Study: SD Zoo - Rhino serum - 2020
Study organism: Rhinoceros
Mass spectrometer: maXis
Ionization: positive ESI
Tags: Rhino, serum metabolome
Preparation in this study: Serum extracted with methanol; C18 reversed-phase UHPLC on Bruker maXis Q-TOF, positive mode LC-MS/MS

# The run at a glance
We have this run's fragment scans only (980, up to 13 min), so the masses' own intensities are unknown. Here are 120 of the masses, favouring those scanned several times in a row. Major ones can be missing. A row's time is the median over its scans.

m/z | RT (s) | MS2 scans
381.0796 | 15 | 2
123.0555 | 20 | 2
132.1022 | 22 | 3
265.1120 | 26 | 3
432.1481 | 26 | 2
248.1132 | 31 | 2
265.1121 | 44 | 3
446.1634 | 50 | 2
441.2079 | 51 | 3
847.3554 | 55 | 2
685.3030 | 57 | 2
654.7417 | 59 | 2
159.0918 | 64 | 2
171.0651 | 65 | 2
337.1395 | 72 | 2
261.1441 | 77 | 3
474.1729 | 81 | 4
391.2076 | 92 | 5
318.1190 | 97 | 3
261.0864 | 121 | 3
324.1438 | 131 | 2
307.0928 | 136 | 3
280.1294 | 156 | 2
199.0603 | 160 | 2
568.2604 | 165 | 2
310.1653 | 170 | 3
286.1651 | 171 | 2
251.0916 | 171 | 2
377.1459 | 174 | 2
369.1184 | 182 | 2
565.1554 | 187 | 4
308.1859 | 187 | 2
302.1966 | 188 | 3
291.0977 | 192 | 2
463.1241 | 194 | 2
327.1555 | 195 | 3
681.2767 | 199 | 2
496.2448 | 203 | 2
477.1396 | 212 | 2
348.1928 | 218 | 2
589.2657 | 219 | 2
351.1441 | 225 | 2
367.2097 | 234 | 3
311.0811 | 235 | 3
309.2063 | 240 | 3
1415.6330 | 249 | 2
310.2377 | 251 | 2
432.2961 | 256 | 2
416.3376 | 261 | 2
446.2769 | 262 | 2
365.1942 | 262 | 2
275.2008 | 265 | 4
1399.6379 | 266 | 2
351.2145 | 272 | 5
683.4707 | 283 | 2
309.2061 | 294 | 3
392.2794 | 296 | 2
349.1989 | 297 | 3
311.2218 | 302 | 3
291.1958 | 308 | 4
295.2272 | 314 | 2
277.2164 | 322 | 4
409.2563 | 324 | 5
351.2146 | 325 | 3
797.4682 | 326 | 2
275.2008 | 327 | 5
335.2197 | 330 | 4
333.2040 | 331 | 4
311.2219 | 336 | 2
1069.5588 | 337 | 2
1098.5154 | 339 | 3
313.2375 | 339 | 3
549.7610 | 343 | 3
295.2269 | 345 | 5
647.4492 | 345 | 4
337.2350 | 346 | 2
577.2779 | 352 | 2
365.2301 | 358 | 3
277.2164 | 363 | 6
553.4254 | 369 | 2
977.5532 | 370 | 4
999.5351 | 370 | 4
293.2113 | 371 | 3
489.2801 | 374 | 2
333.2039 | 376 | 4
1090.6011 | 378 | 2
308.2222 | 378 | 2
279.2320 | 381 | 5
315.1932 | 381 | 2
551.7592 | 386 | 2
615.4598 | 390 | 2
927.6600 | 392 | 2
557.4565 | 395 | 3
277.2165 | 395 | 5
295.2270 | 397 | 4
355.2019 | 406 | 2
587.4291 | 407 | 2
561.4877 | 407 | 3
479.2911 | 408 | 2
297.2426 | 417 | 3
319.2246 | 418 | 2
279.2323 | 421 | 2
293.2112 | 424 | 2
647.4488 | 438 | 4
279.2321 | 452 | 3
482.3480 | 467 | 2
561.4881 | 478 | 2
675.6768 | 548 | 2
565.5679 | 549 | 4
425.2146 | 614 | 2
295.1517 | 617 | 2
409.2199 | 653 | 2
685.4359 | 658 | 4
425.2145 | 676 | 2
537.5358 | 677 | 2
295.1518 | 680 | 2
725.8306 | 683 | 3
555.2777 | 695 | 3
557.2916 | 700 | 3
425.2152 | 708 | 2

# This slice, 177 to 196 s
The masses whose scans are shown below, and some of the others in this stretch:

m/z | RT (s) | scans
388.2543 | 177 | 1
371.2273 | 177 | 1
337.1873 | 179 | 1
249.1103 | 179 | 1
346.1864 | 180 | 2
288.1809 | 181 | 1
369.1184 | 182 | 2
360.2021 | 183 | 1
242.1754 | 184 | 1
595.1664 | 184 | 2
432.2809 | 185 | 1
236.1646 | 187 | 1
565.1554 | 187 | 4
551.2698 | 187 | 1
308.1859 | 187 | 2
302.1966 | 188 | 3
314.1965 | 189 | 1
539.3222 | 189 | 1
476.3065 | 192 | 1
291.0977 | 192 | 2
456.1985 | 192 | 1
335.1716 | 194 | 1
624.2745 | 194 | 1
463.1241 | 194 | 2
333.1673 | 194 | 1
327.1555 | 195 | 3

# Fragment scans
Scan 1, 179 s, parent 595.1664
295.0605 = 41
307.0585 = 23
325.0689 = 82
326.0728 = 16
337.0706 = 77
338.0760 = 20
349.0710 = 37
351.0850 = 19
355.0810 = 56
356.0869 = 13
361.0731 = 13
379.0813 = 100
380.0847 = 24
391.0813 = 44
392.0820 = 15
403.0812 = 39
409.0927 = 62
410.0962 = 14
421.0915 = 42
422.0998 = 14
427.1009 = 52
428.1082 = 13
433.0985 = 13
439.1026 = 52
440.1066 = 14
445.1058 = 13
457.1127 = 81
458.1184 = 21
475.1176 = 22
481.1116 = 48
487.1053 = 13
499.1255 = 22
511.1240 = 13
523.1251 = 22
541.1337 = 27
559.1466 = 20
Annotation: Ion formula C27H31O15+; adduct and structure open. A better scan would help confirm this.

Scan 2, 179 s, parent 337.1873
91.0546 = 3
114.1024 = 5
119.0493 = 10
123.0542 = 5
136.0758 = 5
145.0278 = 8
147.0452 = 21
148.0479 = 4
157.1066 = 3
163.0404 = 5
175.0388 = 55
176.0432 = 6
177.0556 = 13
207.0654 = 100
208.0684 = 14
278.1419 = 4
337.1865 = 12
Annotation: Tentatively Sinapoylagmatine, COc1cc(C=CC(=O)NCCCCN=C(N)N)cc(OC)c1O (C16H24N4O4, [M+H]+). Likely class: Cinnamic acids and derivatives.
Annotated peaks:
  337.1865 = C16H25N4O4+ precursor
  207.0654 = C11H11O4+ loss of C5H14N4
  177.0556 = C10H9O3+ loss of C6H16N4O
  175.0388 = C10H7O3+ loss of C6H18N4O
  163.0404 = C9H7O3+ loss of C7H18N4O
  147.0452 = C9H7O2+ loss of C7H18N4O2
  136.0758 = C8H10NO+
  119.0493 = C8H7O+
  114.1024 = C5H12N3+
Structure candidates for C16H24N4O4 [M+H]+, most likely first:
  0.64 Sinapoylagmatine, COc1cc(C=CC(=O)NCCCCN=C(N)N)cc(OC)c1O
  0.36 not listed

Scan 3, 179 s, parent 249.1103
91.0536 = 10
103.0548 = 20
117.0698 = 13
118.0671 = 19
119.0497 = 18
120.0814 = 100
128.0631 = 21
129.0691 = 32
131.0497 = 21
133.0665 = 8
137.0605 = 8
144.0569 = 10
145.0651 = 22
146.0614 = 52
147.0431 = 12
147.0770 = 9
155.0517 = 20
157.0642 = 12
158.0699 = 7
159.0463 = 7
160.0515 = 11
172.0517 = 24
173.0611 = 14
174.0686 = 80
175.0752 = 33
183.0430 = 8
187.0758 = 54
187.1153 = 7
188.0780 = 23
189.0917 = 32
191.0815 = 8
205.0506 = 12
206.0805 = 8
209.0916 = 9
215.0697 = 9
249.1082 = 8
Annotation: Fragments with one fitting formula: 147.0770 C5H11N2O3+, 137.0605 C8H9O2+, 120.0814 C8H10N+, 117.0698 C9H9+.

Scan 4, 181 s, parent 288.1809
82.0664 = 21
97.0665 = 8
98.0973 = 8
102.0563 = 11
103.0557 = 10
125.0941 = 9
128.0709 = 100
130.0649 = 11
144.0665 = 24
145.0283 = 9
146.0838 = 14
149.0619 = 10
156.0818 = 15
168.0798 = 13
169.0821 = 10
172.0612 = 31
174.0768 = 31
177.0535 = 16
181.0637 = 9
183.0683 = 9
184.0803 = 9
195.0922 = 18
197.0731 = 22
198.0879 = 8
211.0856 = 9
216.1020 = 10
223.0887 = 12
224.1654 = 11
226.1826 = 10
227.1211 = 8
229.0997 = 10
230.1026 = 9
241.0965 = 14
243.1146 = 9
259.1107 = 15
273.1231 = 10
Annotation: C14H26NO5+; most likely C14H25NO5 as [M+H]+. No structure assigned.
Annotated peaks:
  230.1026 = C10H16NO5+ loss of C4H10
  224.1654 = C13H22NO2+ loss of CH2O2 + H2O
  174.0768 = C7H12NO4+ loss of C7H14O
  172.0612 = C7H10NO4+ loss of C7H16O
  156.0818 = C11H10N+
  145.0283 = C9H5O2+
  144.0665 = C6H10NO3+ loss of C8H16O2
  130.0649 = C9H8N+
  128.0709 = C6H10NO2+ loss of C8H16O3
  102.0563 = C4H8NO2+ loss of C10H18O3
  98.0973 = C6H12N+ loss of C8H14O5

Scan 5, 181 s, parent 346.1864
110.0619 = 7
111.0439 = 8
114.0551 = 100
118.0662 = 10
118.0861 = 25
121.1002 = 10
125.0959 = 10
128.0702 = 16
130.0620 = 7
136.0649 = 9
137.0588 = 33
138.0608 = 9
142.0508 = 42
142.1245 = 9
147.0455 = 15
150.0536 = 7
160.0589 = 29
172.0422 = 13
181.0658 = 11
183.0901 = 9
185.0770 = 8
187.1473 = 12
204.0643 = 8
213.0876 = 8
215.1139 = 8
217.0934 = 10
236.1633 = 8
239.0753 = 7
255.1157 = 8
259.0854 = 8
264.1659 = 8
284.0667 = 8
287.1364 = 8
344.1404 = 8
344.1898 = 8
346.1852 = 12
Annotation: Best ion formula, uncertain: C16H28NO7+.
Annotated peaks:
  346.1852 = C16H28NO7+ precursor
  181.0658 = C13H9O+
  147.0455 = C9H7O2+
  142.0508 = C6H8NO3+
  128.0702 = C6H10NO2+
  125.0959 = C8H13O+
  118.0861 = C5H12NO2+
  118.0662 = C8H8N+
  114.0551 = C5H8NO2+
  111.0439 = C6H7O2+

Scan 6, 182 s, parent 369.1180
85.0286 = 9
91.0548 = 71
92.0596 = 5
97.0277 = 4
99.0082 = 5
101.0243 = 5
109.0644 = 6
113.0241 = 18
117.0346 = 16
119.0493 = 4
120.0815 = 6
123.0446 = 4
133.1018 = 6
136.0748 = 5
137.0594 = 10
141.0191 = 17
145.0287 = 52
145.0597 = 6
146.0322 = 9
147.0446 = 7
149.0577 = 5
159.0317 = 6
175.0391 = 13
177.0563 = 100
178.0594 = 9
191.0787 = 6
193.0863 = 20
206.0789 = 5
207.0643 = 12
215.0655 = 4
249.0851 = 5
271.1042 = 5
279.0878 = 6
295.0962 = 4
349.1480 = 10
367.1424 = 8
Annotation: C17H21O9+; most likely C17H20O9 as [M+H]+. No structure assigned.
Annotated peaks:
  279.0878 = C14H15O6+ loss of C3H6O3
  193.0863 = C11H13O3+ loss of C6H8O6
  175.0391 = C10H7O3+ loss of C7H14O6
  147.0446 = C9H7O2+
  145.0287 = C9H5O2+
  141.0191 = C6H5O4+
  137.0594 = C8H9O2+
  133.1018 = C10H13+
  123.0446 = C7H7O2+
  119.0493 = C8H7O+
  117.0346 = C8H5O+
  113.0241 = C5H5O3+
  109.0644 = C7H9O+
  101.0243 = C4H5O3+
  99.0082 = C4H3O3+
  91.0548 = C7H7+
  85.0286 = C4H5O2+
Structure candidates for C17H20O9 [M+H]+, most likely first:
  0.05 3-O-Feruloylquinic acid, COc1cc(C=CC(=O)OC2CC(O)(C(=O)O)CC(O)C2O)ccc1O
  0.05 4-Feruloylquinic acid, COc1cc(C=CC(=O)OC2C(O)CC(O)(C(=O)O)CC2O)ccc1O
  0.90 not listed

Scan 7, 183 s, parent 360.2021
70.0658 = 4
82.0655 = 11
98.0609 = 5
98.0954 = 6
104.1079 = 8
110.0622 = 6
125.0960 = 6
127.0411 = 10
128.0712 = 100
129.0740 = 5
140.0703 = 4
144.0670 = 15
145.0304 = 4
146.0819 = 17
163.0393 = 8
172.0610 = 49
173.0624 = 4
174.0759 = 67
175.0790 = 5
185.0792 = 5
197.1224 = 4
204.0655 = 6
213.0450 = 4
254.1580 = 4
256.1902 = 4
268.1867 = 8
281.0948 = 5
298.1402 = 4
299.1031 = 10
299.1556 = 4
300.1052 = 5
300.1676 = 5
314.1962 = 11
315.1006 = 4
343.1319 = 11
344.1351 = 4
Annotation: C17H30NO7+; most likely C17H29NO7 as [M+H]+. No structure assigned.
Annotated peaks:
  314.1962 = C16H28NO5+ loss of CH2O2
  174.0759 = C7H12NO4+ loss of C10H18O3
  172.0610 = C7H10NO4+ loss of C10H20O3
  163.0393 = C9H7O3+
  146.0819 = C6H12NO3+
  140.0703 = C7H10NO2+
  128.0712 = C6H10NO2+
  127.0411 = C9H5N+•
  125.0960 = C8H13O+
  104.1079 = C5H14NO+
  98.0609 = C5H8NO+
  82.0655 = C5H8N+
  70.0658 = C4H8N+

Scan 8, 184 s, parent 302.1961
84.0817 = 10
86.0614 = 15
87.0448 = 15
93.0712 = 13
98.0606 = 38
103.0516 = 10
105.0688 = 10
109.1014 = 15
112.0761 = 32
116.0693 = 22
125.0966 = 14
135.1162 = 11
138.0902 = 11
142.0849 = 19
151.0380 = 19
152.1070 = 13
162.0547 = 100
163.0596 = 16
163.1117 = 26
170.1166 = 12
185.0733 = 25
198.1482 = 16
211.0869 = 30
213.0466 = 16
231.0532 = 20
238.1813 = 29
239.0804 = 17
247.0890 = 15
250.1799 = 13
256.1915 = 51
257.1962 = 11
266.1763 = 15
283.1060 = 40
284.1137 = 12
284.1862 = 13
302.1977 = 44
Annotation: Ion formula C15H28NO5+; adduct and structure open.
Annotated peaks:
  302.1977 = C15H28NO5+ precursor
  284.1862 = C15H26NO4+ loss of H2O
  266.1763 = C15H24NO3+ loss of 2 H2O
  256.1915 = C14H26NO3+ loss of CH2O2
  238.1813 = C14H24NO2+ loss of CH2O2 + H2O
  163.1117 = C11H15O+
  162.0547 = C9H8NO2+
  152.1070 = C9H14NO+ loss of C6H14O4
  125.0966 = C8H13O+ loss of C7H15NO4
  112.0761 = C6H10NO+ loss of C9H18O4
  109.1014 = C8H13+ loss of C7H15NO5
  98.0606 = C5H8NO+
  93.0712 = C7H9+
  87.0448 = C4H7O2+
  84.0817 = C5H10N+

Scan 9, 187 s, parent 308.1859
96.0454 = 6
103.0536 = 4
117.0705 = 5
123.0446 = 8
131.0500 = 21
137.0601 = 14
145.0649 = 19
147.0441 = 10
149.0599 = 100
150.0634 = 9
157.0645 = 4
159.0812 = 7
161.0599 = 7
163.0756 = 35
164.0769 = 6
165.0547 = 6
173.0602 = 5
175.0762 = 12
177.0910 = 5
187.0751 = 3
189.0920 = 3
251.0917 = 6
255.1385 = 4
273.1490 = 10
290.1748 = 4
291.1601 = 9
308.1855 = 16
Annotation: Ion formula C17H26NO4+; adduct and structure open.
Annotated peaks:
  308.1855 = C17H26NO4+ precursor
  291.1601 = C17H23O4+ loss of NH3
  273.1490 = C17H21O3+ loss of H2O + NH3
  255.1385 = C17H19O2+ loss of 2 H2O + NH3
  177.0910 = C11H13O2+ loss of C6H13NO2
  175.0762 = C11H11O2+ loss of C6H15NO2
  165.0547 = C9H9O3+ loss of C8H17NO
  163.0756 = C10H11O2+ loss of C7H15NO2
  161.0599 = C10H9O2+ loss of C7H17NO2
  159.0812 = C11H11O+ loss of C6H15NO3
  149.0599 = C9H9O2+ loss of C8H17NO2
  147.0441 = C9H7O2+ loss of C8H19NO2
  145.0649 = C10H9O+ loss of C7H17NO3
  137.0601 = C8H9O2+ loss of C9H17NO2
  131.0500 = C9H7O+ loss of C8H19NO3
  123.0446 = C7H7O2+ loss of C10H19NO2
  117.0705 = C9H9+ loss of C8H17NO4
  96.0454 = C5H6NO+

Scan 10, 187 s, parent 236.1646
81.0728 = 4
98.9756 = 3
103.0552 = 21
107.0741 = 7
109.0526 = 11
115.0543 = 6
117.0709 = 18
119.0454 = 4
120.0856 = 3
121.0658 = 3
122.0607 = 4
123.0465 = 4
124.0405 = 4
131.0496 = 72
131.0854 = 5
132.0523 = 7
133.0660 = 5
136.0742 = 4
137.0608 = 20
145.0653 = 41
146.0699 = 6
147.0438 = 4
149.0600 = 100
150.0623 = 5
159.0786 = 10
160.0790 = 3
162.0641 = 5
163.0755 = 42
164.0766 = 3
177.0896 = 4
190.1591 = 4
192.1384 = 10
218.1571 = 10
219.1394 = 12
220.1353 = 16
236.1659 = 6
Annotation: C14H22NO2+; most likely C14H21NO2 as [M+H]+. No structure assigned.
Annotated peaks:
  236.1659 = C14H22NO2+ precursor
  219.1394 = C14H19O2+ loss of NH3
  192.1384 = C12H18NO+ loss of C2H4O
  190.1591 = C13H20N+ loss of CH2O2
  163.0755 = C10H11O2+ loss of C4H11N
  149.0600 = C9H9O2+ loss of C5H13N
  137.0608 = C8H9O2+ loss of C6H13N
  133.0660 = C9H9O+ loss of C5H13NO
  131.0854 = C10H11+ loss of C4H11NO2
  117.0709 = C9H9+ loss of C5H13NO2
  115.0543 = C9H7+
  109.0526 = C6H7NO+•
  103.0552 = C8H7+ loss of C6H15NO2
Structure candidates for C14H21NO2 [M+H]+, most likely first:
  0.26 1-pentyl-1,2,3,4-tetrahydroisoquinoline-6,7-diol, CCCCCC1NCCc2cc(O)c(O)cc21
  0.74 not listed

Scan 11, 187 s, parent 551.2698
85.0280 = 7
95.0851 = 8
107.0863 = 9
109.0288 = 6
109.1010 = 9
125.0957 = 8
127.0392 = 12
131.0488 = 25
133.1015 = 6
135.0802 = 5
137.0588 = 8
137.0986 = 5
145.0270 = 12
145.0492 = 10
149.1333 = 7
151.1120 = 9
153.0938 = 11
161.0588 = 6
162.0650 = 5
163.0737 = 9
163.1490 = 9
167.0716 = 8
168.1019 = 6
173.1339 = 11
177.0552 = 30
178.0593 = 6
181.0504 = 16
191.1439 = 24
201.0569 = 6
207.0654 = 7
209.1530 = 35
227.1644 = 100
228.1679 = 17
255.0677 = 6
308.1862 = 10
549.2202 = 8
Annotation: C25H43O13+; most likely C25H42O13 as [M+H]+. No structure assigned.
Annotated peaks:
  227.1644 = C13H23O3+
  207.0654 = C11H11O4+
  191.1439 = C13H19O+
  181.0504 = C9H9O4+
  177.0552 = C10H9O3+
  173.1339 = C13H17+
  167.0716 = C9H11O3+
  163.1490 = C12H19+
  151.1120 = C10H15O+
  149.1333 = C11H17+
  145.0492 = C6H9O4+
  135.0802 = C9H11O+
  133.1015 = C10H13+
  131.0488 = C9H7O+
  127.0392 = C6H7O3+
  125.0957 = C8H13O+
  109.1010 = C8H13+
  109.0288 = C6H5O2+
  107.0863 = C8H11+
  95.0851 = C7H11+
  85.0280 = C4H5O2+

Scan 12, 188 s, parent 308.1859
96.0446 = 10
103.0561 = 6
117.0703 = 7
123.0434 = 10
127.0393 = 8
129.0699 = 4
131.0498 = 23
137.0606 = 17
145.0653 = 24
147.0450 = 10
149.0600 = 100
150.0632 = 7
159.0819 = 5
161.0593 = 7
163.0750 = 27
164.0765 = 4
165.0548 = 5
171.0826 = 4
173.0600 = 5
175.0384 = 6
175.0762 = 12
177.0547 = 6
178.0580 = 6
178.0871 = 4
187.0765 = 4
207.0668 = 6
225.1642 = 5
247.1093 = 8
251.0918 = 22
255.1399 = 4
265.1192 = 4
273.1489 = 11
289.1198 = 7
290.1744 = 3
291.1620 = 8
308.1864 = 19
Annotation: Ion formula C17H26NO4+; adduct and structure open.
Annotated peaks:
  308.1864 = C17H26NO4+ precursor
  273.1489 = C17H21O3+ loss of H2O + NH3
  207.0668 = C11H11O4+ loss of C6H15N
  178.0871 = C10H12NO2+ loss of C7H14O2
  177.0547 = C10H9O3+ loss of C7H17NO
  175.0762 = C11H11O2+ loss of C6H15NO2
  165.0548 = C9H9O3+ loss of C8H17NO
  163.0750 = C10H11O2+ loss of C7H15NO2
  161.0593 = C10H9O2+ loss of C7H17NO2
  159.0819 = C11H11O+ loss of C6H15NO3
  149.0600 = C9H9O2+ loss of C8H17NO2
  147.0450 = C9H7O2+ loss of C8H19NO2
  145.0653 = C10H9O+ loss of C7H17NO3
  137.0606 = C8H9O2+ loss of C9H17NO2
  131.0498 = C9H7O+ loss of C8H19NO3
  127.0393 = C6H7O3+ loss of C11H19NO
  117.0703 = C9H9+ loss of C8H17NO4
  96.0446 = C5H6NO+

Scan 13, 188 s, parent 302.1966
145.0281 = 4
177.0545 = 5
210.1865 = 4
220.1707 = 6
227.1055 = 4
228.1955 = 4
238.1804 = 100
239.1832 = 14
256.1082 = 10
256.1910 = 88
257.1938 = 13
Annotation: C15H28NO5+; most likely C15H27NO5 as [M+H]+. No structure assigned. Likely class: Carboxylic acids and derivatives.
Annotated peaks:
  256.1910 = C14H26NO3+ loss of CH2O2
  238.1804 = C14H24NO2+ loss of CH2O2 + H2O
  220.1707 = C14H22NO+
  145.0281 = C9H5O2+

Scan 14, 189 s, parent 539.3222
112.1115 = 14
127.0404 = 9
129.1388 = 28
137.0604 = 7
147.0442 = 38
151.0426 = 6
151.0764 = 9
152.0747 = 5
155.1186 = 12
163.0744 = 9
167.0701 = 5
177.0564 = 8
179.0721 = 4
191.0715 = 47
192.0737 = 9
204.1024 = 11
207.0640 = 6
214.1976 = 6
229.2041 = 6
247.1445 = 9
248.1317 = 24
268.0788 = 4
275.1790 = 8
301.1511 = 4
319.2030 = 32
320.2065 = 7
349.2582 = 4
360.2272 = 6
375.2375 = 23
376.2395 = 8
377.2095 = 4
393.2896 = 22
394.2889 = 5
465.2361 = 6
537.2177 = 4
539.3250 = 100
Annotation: C30H43N4O5+; most likely C30H42N4O5 as [M+H]+. No structure assigned.
Annotated peaks:
  539.3250 = C30H43N4O5+ precursor
  394.2889 = C27H38O2+•
  393.2896 = C23H39NO4+•
  377.2095 = C20H29N2O5+ loss of C10H14N2
  319.2030 = C18H27N2O3+
  301.1511 = C12H21N4O5+
  248.1317 = C17H16N2+•
  247.1445 = C14H19N2O2+
  207.0640 = C9H9N3O3+•
  204.1024 = C12H14NO2+
  191.0715 = C11H11O3+
  167.0701 = C9H11O3+
  163.0744 = C8H9N3O+•
  155.1186 = C8H15N2O+
  151.0764 = C9H11O2+
  147.0442 = C9H7O2+
  137.0604 = C8H9O2+
  129.1388 = C7H17N2+
  112.1115 = C7H14N+
Structure candidates for C30H42N4O5 [M+H]+, most likely first:
  0.13 COc1ccc(C=CC(=O)N2CCCCNCCCNC(c3ccc(O)cc3)CC(=O)NCCC2)cc1OC (in silico)
  0.87 not listed

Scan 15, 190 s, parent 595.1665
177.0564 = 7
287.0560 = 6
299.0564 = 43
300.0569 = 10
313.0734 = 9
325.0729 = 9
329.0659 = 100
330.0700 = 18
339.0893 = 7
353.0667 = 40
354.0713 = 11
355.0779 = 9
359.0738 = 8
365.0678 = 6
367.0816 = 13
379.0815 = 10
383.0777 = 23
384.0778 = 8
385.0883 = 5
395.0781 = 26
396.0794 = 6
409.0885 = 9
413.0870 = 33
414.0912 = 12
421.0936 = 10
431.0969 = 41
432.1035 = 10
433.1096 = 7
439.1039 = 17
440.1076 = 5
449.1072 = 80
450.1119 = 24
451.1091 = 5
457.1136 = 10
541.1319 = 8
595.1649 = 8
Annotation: Ion formula C27H31O15+; adduct and structure open. Likely class: Flavonoids.
Annotated peaks:
  595.1649 = C27H31O15+ precursor
  457.1136 = C23H21O10+ loss of C4H10O5
  413.0870 = C21H17O9+ loss of C6H14O6
  383.0777 = C20H15O8+
  367.0816 = C20H15O7+
  353.0667 = C19H13O7+
  329.0659 = C17H13O7+
  299.0564 = C16H11O6+
  287.0560 = C15H11O6+

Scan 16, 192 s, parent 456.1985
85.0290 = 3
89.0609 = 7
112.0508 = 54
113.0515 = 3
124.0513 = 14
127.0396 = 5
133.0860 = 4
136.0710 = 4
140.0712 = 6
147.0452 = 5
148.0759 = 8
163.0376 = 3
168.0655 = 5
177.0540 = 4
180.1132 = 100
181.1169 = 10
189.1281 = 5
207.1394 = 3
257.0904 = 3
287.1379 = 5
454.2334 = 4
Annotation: Fragments with one fitting formula: 148.0759 C9H10NO+, 140.0712 C7H10NO2+, 124.0513 C5H6N3O+, 112.0508 C4H6N3O+.

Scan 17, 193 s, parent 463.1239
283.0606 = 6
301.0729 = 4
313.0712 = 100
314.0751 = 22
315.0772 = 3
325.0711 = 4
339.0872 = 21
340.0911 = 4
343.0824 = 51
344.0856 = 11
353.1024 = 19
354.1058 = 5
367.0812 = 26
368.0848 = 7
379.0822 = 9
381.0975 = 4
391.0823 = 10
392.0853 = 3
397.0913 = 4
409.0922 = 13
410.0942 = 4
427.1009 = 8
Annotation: Ion formula C22H23O11+; adduct and structure open. Likely class: Flavonoids.
Annotated peaks:
  409.0922 = C22H17O8+ loss of 3 H2O
  391.0823 = C22H15O7+
  379.0822 = C21H15O7+
  367.0812 = C20H15O7+
  353.1024 = C20H17O6+ loss of C2H6O5
  343.0824 = C18H15O7+ loss of C4H8O4
  339.0872 = C19H15O6+ loss of C3H8O5
  325.0711 = C18H13O6+ loss of C4H10O5
  313.0712 = C17H13O6+ loss of C5H10O5
  283.0606 = C16H11O5+ loss of C6H12O6

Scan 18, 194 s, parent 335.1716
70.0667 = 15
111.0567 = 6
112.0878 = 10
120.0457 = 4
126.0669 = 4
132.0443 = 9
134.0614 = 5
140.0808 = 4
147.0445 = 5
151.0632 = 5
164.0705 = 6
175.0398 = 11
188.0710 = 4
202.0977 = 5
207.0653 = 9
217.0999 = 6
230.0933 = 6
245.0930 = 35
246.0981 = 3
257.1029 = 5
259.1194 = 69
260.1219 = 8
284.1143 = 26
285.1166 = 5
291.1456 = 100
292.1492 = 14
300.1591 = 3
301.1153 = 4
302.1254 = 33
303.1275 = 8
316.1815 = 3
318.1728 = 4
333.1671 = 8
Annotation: Fragments with one fitting formula: 132.0443 C8H6NO+. Formula candidates: C16H23N4O4+ 0.23.

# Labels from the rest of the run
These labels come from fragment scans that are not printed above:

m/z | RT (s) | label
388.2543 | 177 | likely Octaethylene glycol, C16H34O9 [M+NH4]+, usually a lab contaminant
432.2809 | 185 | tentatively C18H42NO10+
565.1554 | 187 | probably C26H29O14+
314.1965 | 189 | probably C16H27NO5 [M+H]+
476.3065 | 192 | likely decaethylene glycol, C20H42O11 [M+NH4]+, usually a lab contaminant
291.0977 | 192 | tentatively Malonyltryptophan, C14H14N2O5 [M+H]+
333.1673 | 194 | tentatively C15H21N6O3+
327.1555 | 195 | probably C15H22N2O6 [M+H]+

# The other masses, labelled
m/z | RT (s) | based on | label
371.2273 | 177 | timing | probably [M+H]+ of the molecule that gives 388.2543 (likely Octaethylene glycol), usually a lab contaminant
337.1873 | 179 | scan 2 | tentatively Sinapoylagmatine, C16H24N4O4 [M+H]+
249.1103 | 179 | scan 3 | unlabelled
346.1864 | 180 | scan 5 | tentatively C16H28NO7+
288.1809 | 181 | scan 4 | probably C14H25NO5 [M+H]+
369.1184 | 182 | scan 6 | probably C17H20O9 [M+H]+
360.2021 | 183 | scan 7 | probably C17H29NO7 [M+H]+
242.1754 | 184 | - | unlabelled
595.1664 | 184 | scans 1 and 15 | probably C27H31O15+
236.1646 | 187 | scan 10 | probably C14H21NO2 [M+H]+
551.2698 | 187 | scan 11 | probably C25H42O13 [M+H]+
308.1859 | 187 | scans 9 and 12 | C17H26NO4+
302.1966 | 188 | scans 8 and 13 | probably C15H27NO5 [M+H]+
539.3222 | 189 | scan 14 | probably C30H42N4O5 [M+H]+
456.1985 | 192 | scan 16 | unlabelled
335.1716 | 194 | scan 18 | unlabelled
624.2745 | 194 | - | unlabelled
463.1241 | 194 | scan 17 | C22H23O11+

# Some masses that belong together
- At 177 s, 2 masses probably come from one molecule, likely Octaethylene glycol (C16H34O9), usually a lab contaminant: 388.2543 [M+NH4]+ and 371.2273 [M+H]+.